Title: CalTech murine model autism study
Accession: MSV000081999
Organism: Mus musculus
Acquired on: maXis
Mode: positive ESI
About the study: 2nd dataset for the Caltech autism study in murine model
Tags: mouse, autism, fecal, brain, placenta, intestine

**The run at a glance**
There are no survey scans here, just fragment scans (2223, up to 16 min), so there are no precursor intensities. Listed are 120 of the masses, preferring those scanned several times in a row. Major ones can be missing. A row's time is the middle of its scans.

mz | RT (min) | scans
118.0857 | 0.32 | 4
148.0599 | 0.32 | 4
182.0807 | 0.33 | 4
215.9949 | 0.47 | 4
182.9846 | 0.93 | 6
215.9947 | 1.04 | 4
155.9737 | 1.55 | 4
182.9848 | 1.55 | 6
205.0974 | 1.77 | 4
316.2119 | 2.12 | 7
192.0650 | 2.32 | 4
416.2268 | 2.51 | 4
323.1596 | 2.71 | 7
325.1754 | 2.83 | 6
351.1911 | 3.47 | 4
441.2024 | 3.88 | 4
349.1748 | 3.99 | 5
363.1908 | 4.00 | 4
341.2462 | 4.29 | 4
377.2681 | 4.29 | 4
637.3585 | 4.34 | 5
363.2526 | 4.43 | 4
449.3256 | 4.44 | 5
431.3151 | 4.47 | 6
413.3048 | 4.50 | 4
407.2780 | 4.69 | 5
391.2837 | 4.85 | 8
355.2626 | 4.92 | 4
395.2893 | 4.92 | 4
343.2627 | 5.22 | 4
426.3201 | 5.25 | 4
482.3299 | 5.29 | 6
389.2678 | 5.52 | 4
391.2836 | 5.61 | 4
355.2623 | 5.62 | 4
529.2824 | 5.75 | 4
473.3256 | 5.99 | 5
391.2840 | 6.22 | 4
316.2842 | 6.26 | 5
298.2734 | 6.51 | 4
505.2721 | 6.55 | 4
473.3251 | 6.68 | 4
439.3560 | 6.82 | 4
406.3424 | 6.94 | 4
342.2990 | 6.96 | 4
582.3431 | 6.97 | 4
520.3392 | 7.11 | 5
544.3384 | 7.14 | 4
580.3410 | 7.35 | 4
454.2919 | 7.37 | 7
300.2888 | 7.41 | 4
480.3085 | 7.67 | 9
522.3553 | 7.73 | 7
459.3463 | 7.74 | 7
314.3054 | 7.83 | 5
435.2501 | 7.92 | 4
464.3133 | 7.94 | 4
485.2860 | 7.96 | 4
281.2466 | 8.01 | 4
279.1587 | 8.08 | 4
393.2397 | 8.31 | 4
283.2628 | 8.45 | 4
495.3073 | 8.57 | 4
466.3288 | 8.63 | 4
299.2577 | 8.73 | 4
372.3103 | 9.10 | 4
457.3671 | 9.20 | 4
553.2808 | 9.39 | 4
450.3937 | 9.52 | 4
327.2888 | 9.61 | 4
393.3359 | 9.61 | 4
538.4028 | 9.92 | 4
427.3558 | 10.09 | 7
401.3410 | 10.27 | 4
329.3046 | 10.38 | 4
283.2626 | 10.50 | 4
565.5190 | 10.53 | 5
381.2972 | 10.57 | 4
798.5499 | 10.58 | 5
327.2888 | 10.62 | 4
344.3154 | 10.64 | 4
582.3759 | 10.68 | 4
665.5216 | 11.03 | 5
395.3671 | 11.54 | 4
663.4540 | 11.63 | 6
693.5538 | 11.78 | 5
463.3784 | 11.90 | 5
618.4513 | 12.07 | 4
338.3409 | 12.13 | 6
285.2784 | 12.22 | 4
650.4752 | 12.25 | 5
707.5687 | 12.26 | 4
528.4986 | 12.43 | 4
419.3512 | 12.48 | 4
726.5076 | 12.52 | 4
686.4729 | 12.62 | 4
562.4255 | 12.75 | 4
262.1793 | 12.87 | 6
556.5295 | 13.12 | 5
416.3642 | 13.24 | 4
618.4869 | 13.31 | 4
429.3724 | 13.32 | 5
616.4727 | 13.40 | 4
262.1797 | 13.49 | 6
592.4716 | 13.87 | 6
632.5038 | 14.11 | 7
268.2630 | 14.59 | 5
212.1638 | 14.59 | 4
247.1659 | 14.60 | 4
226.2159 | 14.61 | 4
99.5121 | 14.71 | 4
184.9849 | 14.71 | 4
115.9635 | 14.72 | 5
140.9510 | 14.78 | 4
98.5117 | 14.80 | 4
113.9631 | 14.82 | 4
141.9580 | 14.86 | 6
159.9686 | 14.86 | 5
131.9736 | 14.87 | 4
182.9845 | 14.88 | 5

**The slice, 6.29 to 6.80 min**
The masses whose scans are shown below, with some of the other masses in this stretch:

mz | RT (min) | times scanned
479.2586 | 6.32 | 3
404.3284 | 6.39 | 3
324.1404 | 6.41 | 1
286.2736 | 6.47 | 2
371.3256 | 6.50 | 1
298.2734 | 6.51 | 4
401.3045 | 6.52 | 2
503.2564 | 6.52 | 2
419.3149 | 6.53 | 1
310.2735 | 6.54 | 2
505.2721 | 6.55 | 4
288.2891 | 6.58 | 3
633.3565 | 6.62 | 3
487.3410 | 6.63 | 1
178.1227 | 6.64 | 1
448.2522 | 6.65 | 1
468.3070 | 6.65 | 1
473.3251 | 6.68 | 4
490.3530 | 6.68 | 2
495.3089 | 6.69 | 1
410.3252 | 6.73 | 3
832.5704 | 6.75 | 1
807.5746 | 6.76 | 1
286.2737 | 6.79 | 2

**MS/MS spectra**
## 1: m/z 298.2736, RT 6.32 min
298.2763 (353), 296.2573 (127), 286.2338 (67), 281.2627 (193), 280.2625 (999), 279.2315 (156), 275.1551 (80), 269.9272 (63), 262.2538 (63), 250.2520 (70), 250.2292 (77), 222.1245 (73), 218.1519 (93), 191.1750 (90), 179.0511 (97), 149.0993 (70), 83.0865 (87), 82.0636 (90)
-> C18H36NO2+; most likely C18H35NO2 as [M+H]+. No structure assigned.
Annotated peaks:
250.2520 C17H32N+ (loss of CH4O2)
280.2625 C18H34NO+ (loss of H2O)
298.2763 precursor
Chance of each structure for C18H35NO2 [M+H]+:
Cassine, CC(=O)CCCCCCCCCCC1CCC(O)C(C)N1: 0.17
something else: 0.83

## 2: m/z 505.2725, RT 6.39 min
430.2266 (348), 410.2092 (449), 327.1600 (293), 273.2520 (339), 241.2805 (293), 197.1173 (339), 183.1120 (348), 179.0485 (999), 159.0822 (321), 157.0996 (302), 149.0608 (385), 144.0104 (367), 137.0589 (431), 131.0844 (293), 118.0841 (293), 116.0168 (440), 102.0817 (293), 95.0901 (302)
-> By mass alone: 131.0844 C10H11+.

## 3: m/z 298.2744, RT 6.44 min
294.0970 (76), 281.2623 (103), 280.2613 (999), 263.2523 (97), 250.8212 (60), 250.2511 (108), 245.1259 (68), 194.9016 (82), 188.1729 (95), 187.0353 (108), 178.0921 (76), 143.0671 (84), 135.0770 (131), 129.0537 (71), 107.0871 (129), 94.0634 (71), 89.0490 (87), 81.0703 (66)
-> C18H36NO2+; most likely C18H35NO2 as [M+H]+. No structure assigned.
Annotated peaks:
81.0703 C6H9+
250.2511 C17H32N+ (loss of CH4O2)
280.2613 C18H34NO+ (loss of H2O)

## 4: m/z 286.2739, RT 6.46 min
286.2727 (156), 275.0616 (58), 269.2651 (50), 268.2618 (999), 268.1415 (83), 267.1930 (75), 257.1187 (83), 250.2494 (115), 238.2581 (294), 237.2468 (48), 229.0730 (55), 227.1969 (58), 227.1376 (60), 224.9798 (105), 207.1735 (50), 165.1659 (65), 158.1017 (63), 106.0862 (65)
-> C17H36NO2+; most likely C17H35NO2 as [M+H]+. No structure assigned.
Annotated peaks:
106.0862 C4H12NO2+
268.2618 C17H34NO+ (loss of H2O)
286.2727 precursor

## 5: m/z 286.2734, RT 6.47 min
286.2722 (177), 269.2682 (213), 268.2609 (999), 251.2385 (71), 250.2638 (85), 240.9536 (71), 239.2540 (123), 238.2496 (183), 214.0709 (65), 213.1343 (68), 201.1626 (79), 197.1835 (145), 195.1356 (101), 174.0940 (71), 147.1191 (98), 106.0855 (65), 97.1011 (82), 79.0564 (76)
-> The ion is C17H36NO2+.

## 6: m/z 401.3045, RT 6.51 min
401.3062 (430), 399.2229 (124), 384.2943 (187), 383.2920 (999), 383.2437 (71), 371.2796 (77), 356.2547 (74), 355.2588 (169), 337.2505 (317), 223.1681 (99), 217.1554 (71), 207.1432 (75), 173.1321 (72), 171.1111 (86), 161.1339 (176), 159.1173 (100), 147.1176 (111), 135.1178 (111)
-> The ion is C26H41O3+. Likely class: Steroids and steroid derivatives.
Annotated peaks:
173.1321 C13H17+
223.1681 C14H23O2+
337.2505 C24H33O+
383.2920 C26H39O2+ (loss of H2O)
401.3062 precursor

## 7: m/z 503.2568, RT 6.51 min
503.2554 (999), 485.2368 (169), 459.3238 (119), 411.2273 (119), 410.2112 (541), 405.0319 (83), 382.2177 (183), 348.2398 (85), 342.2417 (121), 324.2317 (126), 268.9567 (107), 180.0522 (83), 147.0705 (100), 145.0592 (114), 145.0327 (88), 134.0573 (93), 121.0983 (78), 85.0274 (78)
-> By mass alone: 85.0274 C4H5O2+.

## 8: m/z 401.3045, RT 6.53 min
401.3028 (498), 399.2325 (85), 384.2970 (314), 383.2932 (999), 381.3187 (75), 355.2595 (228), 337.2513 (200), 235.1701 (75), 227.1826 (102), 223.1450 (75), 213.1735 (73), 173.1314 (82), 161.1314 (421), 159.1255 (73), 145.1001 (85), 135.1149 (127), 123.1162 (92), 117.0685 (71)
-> C26H41O3+; most likely C26H40O3 as [M+H]+. No structure assigned.
Annotated peaks:
117.0685 C9H9+
123.1162 C9H15+
145.1001 C11H13+
161.1314 C12H17+
173.1314 C13H17+
337.2513 C24H33O+
383.2932 C26H39O2+ (loss of H2O)
401.3028 precursor

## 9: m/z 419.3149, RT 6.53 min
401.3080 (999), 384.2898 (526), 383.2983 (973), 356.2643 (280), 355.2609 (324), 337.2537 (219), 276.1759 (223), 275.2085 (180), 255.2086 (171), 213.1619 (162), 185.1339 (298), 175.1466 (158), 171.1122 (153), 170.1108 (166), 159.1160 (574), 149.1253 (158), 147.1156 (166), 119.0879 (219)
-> The ion is C26H43O4+.

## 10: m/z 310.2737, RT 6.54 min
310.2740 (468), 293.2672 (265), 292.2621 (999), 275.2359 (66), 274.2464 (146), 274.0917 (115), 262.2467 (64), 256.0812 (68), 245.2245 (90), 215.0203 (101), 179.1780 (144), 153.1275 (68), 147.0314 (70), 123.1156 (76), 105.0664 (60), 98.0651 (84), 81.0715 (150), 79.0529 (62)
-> The ion is C19H36NO2+.
Annotated peaks:
123.1156 C9H15+
153.1275 C10H17O+
179.1780 C13H23+
245.2245 C18H29+
275.2359 C19H31O+ (loss of H2O + NH3)
292.2621 C19H34NO+ (loss of H2O)
310.2740 precursor

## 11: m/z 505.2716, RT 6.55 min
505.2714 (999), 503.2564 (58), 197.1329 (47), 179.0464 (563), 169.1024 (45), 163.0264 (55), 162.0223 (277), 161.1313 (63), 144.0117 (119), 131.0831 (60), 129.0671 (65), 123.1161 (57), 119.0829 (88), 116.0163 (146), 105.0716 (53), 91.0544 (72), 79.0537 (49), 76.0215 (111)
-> By mass alone: 161.1313 C12H17+, 123.1161 C9H15+, 91.0544 C7H7+, 79.0537 C6H7+.

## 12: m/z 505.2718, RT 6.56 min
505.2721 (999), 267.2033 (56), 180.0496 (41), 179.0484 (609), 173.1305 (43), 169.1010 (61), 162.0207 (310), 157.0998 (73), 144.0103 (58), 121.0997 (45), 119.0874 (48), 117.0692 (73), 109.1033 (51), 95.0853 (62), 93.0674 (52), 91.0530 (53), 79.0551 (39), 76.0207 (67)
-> By mass alone: 169.1010 C13H13+, 157.0998 C12H13+, 117.0692 C9H9+, 95.0853 C7H11+.

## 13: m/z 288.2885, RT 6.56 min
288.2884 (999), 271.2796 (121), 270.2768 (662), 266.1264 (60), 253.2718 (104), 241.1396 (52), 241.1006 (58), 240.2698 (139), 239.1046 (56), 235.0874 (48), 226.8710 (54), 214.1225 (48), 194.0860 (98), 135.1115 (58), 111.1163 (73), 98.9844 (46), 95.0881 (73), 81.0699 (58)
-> Ion formula probably C17H38NO2+.
Annotated peaks:
81.0699 C6H9+
111.1163 C8H15+
270.2768 C17H36NO+ (loss of H2O)
288.2884 precursor

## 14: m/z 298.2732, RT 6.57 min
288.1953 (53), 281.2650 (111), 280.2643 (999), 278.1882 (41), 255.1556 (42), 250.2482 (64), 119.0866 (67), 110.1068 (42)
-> Ion formula probably C18H36NO2+.

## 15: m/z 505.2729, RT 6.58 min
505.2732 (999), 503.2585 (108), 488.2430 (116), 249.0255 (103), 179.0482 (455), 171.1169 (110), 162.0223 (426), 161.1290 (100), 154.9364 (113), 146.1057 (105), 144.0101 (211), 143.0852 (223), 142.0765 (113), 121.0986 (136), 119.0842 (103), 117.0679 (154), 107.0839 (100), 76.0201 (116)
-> By mass alone: 171.1169 C13H15+, 143.0852 C11H11+.

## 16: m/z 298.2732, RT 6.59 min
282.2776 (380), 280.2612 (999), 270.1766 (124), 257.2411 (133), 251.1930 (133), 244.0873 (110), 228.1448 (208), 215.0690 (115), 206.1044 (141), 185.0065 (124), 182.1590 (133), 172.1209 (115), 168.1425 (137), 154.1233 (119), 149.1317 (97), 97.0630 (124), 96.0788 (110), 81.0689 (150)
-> The ion is C18H36NO2+.

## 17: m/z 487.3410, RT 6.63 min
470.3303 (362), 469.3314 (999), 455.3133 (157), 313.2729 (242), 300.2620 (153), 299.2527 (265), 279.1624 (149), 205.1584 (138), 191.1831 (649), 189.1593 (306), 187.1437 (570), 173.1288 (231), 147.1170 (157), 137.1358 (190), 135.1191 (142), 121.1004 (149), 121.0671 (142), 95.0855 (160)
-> C30H47O5+; most likely C30H46O5 as [M+H]+. No structure assigned. Some main peaks are unassigned, so the spectrum may be mixed.

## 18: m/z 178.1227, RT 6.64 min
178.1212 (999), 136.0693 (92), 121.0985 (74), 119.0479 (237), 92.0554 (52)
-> Ion formula probably C11H16NO+.
Annotated peaks:
119.0479 C8H7O+ (loss of C3H9N)
178.1212 precursor

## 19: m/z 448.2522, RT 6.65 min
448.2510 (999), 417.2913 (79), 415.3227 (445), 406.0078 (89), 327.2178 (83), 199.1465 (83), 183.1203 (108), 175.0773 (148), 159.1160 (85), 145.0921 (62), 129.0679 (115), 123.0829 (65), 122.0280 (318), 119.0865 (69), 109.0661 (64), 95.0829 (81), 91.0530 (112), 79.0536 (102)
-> By mass alone: 159.1160 C12H15+, 79.0536 C6H7+.

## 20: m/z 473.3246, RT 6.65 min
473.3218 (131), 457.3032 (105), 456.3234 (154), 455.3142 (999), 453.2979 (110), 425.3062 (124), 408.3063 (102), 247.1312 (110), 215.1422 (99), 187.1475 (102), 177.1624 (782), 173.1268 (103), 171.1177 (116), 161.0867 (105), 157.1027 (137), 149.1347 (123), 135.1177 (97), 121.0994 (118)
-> Ion formula probably C29H45O5+.
Annotated peaks:
177.1624 C13H21+
187.1475 C14H19+
215.1422 C15H19O+
247.1312 C15H19O3+
455.3142 C29H43O4+ (loss of H2O)
456.3234 C29H44O4+•
473.3218 precursor

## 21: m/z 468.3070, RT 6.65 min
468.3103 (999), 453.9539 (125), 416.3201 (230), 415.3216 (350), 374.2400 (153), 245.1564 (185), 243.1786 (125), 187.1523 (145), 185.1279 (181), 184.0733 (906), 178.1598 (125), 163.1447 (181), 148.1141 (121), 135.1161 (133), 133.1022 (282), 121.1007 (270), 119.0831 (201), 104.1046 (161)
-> By mass alone: 135.1161 C10H15+, 121.1007 C9H13+.

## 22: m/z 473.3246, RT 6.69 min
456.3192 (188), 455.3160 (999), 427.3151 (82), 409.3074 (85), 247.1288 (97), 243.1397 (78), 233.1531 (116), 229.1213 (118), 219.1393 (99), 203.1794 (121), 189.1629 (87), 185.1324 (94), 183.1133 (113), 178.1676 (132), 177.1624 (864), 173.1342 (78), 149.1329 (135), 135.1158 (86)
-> C29H45O5+; most likely C29H44O5 as [M+H]+. No structure assigned.
Annotated peaks:
135.1158 C10H15+
149.1329 C11H17+
177.1624 C13H21+
185.1324 C14H17+
189.1629 C14H21+
203.1794 C15H23+
229.1213 C15H17O2+
233.1531 C15H21O2+
409.3074 C28H41O2+ (loss of CH2O2 + H2O)
455.3160 C29H43O4+ (loss of H2O)

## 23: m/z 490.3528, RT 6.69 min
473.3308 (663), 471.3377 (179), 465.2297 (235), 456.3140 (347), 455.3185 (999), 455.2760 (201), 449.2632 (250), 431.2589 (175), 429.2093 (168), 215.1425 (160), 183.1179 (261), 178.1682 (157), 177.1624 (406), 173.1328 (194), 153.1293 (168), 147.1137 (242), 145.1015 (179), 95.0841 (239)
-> Appears at about the same time as scan 22, and together they fit one molecule, C29H44O5, as [M+H]+ there and [M+NH4]+ here. That would make the ion C29H48NO5+.

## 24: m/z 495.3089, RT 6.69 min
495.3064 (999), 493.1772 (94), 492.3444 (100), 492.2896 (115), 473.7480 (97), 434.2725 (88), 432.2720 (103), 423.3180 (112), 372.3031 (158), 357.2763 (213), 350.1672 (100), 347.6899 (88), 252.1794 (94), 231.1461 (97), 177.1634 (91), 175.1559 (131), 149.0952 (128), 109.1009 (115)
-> Appears at about the same time as scan 22, and together they fit one molecule, C29H44O5, as [M+H]+ there and [M+Na]+ here. That would make the ion C29H44NaO5+.

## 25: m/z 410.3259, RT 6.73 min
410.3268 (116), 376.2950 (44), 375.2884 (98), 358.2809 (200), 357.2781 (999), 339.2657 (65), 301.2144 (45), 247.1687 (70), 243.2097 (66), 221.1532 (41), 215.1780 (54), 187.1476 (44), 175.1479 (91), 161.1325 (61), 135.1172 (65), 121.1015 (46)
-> [M+NH4]+ of C24H40O4: ChenoDeoxyCholic acid, CC(CCC(=O)O)C1CCC2C3C(O)CC4CC(O)CCC4(C)C3CCC12C, or an isomer much like it. Likely class: Steroids and steroid derivatives.
Annotated peaks:
121.1015 C9H13+
135.1172 C10H15+
161.1325 C12H17+
175.1479 C13H19+
187.1476 C14H19+
215.1780 C16H23+
221.1532 C14H21O2+
339.2657 C24H35O+
357.2781 C24H37O2+ (loss of 2 H2O + NH3)
375.2884 C24H39O3+ (loss of H2O + NH3)
410.3268 precursor

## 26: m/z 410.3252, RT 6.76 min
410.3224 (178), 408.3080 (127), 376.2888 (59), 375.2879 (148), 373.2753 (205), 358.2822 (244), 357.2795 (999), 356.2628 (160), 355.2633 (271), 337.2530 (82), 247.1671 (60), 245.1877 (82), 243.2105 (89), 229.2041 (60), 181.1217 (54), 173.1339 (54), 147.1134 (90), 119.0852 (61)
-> The ion is C24H44NO4+. This scan alone may not settle the call.

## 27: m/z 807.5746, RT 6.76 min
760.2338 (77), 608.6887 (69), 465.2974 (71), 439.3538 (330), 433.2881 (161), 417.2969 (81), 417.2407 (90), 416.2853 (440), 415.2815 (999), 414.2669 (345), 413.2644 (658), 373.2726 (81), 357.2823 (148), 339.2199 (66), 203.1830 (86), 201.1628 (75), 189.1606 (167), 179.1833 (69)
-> Elutes with scan 25, and the two masses fit one molecule, C24H40O4, as [M+NH4]+ there and [2M+Na]+ here. That would make the ion C48H80NaO8+.
Annotated peaks:
201.1628 C15H21+
373.2726 C24H37O3+
413.2644 C24H38NaO4+
417.2407 C28H33O3+
433.2881 C33H37+

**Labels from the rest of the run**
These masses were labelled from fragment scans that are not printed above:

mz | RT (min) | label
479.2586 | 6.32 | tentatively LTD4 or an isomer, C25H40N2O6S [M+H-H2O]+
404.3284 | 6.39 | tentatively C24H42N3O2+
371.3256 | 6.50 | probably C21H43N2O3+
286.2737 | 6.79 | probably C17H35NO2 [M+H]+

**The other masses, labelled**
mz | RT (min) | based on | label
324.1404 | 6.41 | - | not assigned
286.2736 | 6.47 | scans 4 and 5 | probably C17H35NO2 [M+H]+
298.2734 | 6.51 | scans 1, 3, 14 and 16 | probably C18H35NO2 [M+H]+
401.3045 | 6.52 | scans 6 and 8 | probably C26H40O3 [M+H]+
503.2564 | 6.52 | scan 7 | not assigned
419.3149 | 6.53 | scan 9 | probably C26H43O4+
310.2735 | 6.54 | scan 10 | C19H36NO2+
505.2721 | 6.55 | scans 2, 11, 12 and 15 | not assigned
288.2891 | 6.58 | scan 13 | tentatively C17H38NO2+
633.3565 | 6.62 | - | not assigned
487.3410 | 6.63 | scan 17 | probably C30H46O5 [M+H]+ (the spectrum may be mixed)
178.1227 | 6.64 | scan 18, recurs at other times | tentatively C11H16NO+ (perhaps background, or a peak's tail)
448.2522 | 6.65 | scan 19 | not assigned
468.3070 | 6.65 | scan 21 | not assigned
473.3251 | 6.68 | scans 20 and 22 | probably C29H44O5 [M+H]+
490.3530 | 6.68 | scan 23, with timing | probably [M+NH4]+ of the molecule that gives 473.3251 (C29H44O5)
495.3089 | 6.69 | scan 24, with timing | probably [M+Na]+ of the molecule that gives 473.3251 (C29H44O5)
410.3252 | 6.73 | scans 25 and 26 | ChenoDeoxyCholic acid or an isomer, C24H40O4 [M+NH4]+
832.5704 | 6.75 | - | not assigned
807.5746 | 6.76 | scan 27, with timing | probably [2M+Na]+ of the molecule that gives 410.3252 (ChenoDeoxyCholic acid or an isomer)

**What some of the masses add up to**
- At 6.68 min, 3 masses probably come from one molecule, C29H44O5: 473.3251 [M+H]+, 495.3089 [M+Na]+ and 490.3530 [M+NH4]+.
- At 6.73 min, 2 masses probably come from one molecule, ChenoDeoxyCholic acid or an isomer (C24H40O4): 410.3252 [M+NH4]+ and 807.5746 [2M+Na]+.